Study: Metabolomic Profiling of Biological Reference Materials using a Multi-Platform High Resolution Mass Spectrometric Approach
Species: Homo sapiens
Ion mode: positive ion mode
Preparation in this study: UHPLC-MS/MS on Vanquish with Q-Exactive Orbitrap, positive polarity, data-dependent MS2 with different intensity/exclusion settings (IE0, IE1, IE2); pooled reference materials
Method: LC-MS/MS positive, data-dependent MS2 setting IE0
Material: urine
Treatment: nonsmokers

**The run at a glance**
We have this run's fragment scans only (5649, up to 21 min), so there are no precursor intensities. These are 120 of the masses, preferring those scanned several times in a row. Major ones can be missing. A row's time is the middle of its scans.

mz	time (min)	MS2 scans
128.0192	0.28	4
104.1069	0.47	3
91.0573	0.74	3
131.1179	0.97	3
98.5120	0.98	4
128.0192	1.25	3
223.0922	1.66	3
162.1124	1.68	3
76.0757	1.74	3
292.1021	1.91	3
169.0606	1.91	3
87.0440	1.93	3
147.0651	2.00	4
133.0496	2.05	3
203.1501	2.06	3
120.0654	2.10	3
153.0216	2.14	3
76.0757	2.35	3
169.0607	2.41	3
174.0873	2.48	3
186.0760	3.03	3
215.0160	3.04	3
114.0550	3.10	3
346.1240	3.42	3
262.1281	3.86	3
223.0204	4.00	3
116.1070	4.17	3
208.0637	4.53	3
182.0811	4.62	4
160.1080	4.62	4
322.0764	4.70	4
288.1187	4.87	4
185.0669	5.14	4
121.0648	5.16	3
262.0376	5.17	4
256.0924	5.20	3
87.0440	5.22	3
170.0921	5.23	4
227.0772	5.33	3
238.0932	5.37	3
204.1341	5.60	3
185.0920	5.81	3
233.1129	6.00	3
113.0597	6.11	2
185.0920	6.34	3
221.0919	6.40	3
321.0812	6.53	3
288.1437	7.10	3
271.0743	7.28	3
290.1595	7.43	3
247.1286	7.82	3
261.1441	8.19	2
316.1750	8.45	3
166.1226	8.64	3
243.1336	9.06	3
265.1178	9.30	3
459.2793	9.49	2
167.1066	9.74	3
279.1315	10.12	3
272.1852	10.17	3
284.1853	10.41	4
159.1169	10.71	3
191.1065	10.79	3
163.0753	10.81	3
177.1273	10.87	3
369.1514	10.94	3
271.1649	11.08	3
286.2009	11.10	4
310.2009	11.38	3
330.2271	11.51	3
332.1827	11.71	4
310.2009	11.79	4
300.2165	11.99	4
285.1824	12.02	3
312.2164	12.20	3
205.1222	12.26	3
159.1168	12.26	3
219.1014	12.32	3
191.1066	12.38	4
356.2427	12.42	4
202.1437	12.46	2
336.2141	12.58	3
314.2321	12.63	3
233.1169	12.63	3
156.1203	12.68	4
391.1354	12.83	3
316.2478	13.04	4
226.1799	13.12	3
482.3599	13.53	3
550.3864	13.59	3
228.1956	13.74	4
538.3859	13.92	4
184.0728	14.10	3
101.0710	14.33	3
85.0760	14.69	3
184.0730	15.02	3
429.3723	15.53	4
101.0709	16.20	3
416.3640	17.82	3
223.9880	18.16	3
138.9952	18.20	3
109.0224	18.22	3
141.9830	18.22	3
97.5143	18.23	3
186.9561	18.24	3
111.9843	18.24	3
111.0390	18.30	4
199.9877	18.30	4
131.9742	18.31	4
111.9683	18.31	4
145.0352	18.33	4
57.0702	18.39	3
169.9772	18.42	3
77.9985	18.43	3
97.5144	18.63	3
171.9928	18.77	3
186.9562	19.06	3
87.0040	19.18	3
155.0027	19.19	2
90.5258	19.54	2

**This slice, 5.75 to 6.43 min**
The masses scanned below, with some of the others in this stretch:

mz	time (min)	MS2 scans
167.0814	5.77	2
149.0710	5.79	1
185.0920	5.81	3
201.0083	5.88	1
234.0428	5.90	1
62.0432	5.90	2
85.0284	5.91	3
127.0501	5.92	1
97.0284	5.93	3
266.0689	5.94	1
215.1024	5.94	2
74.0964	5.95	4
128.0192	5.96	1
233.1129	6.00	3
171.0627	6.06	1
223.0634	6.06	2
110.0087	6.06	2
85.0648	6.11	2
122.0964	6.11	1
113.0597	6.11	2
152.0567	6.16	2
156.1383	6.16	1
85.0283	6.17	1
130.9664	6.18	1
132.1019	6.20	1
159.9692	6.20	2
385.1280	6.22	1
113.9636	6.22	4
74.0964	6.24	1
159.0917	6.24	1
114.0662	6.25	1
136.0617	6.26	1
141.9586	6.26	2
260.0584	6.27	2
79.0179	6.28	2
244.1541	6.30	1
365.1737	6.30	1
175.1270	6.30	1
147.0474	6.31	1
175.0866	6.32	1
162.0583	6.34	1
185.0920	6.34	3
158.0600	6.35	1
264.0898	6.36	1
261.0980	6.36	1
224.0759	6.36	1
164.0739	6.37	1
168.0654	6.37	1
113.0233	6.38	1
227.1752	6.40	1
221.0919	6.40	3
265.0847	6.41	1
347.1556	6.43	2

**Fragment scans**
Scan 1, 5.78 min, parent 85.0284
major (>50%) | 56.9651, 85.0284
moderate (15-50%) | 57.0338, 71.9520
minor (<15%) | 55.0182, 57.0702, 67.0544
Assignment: Mass differences fit CO to 57.0338. Likely formula C4H4O2 ([M+H]+, ion C4H5O2+).

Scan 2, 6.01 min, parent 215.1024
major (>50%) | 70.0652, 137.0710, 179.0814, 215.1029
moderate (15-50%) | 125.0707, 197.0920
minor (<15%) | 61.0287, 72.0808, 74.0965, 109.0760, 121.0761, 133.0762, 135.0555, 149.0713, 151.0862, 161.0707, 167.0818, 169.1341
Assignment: Likely formula C9H14N2O4 ([M+H]+, ion C9H15N2O4+). Confidence 0.99.
Structure candidates for C9H14N2O4 [M+H]+, most likely first: 1-(5-methylpyrazin-2-yl)butane-1,2,3,4-tetrol, Cc1cnc(C(O)C(O)C(O)CO)cn1, p=0.21; 1-(6-methylpyrazin-2-yl)butane-1,2,3,4-tetrol, Cc1cncc(C(O)C(O)C(O)CO)n1, p=0.15; 1-(5-methylpyridazin-4-yl)butane-1,2,3,4-tetrol, Cc1cnncc1C(O)C(O)C(O)CO, p=0.03; Cc1nccnc1C(O)C(O)C(O)CO (in silico), p=0.03; none of these, p=0.58

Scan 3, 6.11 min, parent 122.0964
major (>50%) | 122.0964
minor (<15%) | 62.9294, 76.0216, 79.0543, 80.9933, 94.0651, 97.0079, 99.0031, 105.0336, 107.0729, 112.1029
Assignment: Mass differences fit C2H4 to 94.0651. Likely formula C8H11N ([M+H]+, ion C8H12N+).

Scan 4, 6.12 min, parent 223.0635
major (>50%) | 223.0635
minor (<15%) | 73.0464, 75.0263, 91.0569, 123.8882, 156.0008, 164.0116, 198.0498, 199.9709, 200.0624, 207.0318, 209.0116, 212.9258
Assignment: Likely siloxane background ion. Confidence 0.95.

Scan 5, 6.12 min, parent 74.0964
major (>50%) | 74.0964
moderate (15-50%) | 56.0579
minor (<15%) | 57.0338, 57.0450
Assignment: The ion is C4H12N+.

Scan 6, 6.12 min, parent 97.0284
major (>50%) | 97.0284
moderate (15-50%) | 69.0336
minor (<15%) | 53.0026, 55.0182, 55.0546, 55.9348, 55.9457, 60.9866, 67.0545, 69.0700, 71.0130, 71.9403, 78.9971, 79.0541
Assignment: Mass differences fit CO to 69.0336, C2H2O to 55.0182. Tentative composition C5H5O2+. Confidence 0.62.
Structure candidates for C5H4O2 [M+H]+, most likely first: 4-Pyrone, O=c1ccocc1, p=0.22; Furfural, O=Cc1ccco1, p=0.05; none of these, p=0.73

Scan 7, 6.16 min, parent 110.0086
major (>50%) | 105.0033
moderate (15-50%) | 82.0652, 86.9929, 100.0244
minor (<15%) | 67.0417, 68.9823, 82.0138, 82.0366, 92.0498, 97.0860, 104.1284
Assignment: Reads as magnesium adduct ion (MgC3H4NO2+). Confidence 0.96.

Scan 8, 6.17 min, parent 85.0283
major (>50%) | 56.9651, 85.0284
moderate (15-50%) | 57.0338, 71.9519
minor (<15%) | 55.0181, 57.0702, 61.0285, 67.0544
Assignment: Mass differences fit CO to 57.0338. Likely formula C4H4O2 ([M+H]+, ion C4H5O2+).

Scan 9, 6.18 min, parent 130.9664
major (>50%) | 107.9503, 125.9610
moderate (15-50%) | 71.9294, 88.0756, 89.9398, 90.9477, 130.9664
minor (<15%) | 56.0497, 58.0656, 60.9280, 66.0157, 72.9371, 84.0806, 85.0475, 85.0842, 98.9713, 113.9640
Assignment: Likely inorganic or metal-containing ion. Confidence 0.80.

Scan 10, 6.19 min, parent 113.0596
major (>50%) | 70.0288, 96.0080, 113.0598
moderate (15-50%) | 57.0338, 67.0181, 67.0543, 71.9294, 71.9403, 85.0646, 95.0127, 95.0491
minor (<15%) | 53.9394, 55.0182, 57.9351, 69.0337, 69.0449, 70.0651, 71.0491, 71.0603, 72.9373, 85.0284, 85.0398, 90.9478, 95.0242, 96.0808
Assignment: Mass differences fit H2O to 95.0491, CO to 85.0646, CH2O2 to 67.0543, C2H6O to 67.0181. Likely formula C6H8O2 ([M+H]+, ion C6H9O2+).

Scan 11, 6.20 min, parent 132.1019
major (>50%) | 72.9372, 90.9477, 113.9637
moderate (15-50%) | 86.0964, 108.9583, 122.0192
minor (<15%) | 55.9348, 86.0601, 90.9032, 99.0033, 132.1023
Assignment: Mass differences fit CH2O2 to 86.0964. The ion is C6H14NO2+. Some main peaks are unassigned, so the spectrum may be mixed.

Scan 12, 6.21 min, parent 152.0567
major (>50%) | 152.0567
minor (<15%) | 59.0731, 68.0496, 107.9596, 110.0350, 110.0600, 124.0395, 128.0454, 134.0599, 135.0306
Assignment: The ion is C5H6N5O+. A better scan would help confirm this.

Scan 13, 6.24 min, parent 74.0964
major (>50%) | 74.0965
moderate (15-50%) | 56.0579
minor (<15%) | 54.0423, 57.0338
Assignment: The ion is C4H12N+.

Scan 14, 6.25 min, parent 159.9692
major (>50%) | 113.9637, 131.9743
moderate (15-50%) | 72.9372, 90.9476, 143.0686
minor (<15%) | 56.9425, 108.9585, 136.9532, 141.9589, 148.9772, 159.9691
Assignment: Likely inorganic or metal-containing ion. Confidence 0.80.

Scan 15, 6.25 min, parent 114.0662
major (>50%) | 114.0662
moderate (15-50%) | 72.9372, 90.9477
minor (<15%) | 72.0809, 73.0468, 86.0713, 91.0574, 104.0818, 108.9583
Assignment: Mass differences fit CO to 86.0713. Tentative composition C4H8N3O+. This spectrum alone may not be enough to confirm it.

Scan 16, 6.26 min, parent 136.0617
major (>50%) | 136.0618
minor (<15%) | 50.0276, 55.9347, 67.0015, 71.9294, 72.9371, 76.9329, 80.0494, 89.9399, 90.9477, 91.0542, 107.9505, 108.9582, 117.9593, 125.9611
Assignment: Likely inorganic or metal-containing ion. Confidence 0.80.

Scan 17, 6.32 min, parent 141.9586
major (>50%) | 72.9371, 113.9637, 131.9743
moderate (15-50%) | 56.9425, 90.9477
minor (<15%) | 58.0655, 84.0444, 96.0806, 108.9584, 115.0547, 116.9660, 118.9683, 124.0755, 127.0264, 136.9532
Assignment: Likely inorganic or metal-containing ion. Confidence 0.80.

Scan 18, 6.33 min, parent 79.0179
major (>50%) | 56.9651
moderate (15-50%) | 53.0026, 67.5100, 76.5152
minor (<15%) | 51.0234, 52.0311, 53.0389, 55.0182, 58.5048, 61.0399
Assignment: The ion is C5H3O+. May be an in-source fragment. Some main peaks are unassigned, so the spectrum may be mixed.

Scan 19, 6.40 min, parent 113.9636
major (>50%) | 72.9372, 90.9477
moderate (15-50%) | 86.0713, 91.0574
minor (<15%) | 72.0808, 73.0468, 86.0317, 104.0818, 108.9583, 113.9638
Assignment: Reads as iron adduct ion (FeC2H4NO+). Confidence 0.97.

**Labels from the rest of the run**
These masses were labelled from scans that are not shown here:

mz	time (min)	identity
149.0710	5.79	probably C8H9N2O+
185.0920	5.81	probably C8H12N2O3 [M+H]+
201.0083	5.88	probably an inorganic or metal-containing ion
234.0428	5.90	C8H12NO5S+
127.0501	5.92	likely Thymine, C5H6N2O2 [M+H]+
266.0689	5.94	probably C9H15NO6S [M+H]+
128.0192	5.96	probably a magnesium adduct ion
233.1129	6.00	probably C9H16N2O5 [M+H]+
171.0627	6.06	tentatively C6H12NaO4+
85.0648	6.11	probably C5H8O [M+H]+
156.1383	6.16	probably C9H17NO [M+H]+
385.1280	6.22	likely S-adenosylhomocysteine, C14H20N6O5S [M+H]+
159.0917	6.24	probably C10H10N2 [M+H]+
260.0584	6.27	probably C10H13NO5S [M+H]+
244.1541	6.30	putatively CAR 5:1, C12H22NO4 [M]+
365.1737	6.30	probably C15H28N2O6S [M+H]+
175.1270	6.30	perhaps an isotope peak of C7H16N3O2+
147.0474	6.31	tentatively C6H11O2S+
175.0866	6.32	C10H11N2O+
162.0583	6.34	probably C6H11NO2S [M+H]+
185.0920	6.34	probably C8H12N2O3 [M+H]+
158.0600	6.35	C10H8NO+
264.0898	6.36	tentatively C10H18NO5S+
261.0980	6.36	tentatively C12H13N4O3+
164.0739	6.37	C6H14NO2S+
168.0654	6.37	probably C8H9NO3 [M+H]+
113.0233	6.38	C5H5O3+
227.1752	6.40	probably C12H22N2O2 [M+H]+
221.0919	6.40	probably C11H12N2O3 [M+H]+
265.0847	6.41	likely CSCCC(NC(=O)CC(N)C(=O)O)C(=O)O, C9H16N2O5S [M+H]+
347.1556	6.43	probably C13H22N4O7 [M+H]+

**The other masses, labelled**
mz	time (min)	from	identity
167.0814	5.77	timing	probably [M+H-H2O]+ of the molecule that gives 185.0920 (C8H12N2O3)
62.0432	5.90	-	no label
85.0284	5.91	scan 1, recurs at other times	probably C4H4O2 [M+H]+ (perhaps background, or a peak's tail)
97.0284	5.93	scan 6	tentatively C5H5O2+
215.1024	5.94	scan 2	probably C9H14N2O4 [M+H]+
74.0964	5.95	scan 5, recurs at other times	probably C4H12N+ (perhaps background, or a peak's tail)
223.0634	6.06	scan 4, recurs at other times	probably a siloxane background ion (perhaps background, or a peak's tail)
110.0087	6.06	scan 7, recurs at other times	probably a magnesium adduct ion (perhaps background, or a peak's tail)
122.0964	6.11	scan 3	probably C8H11N [M+H]+
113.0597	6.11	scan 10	probably C6H8O2 [M+H]+
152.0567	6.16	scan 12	probably C5H6N5O+
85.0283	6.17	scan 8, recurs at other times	probably C4H4O2 [M+H]+ (perhaps background, or a peak's tail)
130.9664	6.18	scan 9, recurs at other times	probably an inorganic or metal-containing ion (perhaps background, or a peak's tail)
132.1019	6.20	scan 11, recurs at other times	probably C6H14NO2+ (the spectrum may be mixed) (perhaps background, or a peak's tail)
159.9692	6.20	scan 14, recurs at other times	probably an inorganic or metal-containing ion (perhaps background, or a peak's tail)
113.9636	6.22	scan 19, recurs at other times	probably an iron adduct ion (perhaps background, or a peak's tail)
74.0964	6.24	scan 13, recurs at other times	probably C4H12N+ (perhaps background, or a peak's tail)
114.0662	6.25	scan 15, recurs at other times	tentatively C4H8N3O+ (perhaps background, or a peak's tail)
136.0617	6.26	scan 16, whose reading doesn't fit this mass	no label
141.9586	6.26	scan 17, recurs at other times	probably an inorganic or metal-containing ion (perhaps background, or a peak's tail)
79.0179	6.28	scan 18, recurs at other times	probably C5H3O+ (the spectrum may be mixed) (perhaps background, or a peak's tail)
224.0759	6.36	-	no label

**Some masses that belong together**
- At 5.81 min, 2 masses probably come from one molecule, C8H12N2O3: 185.0920 [M+H]+ and 167.0814 [M+H-H2O]+.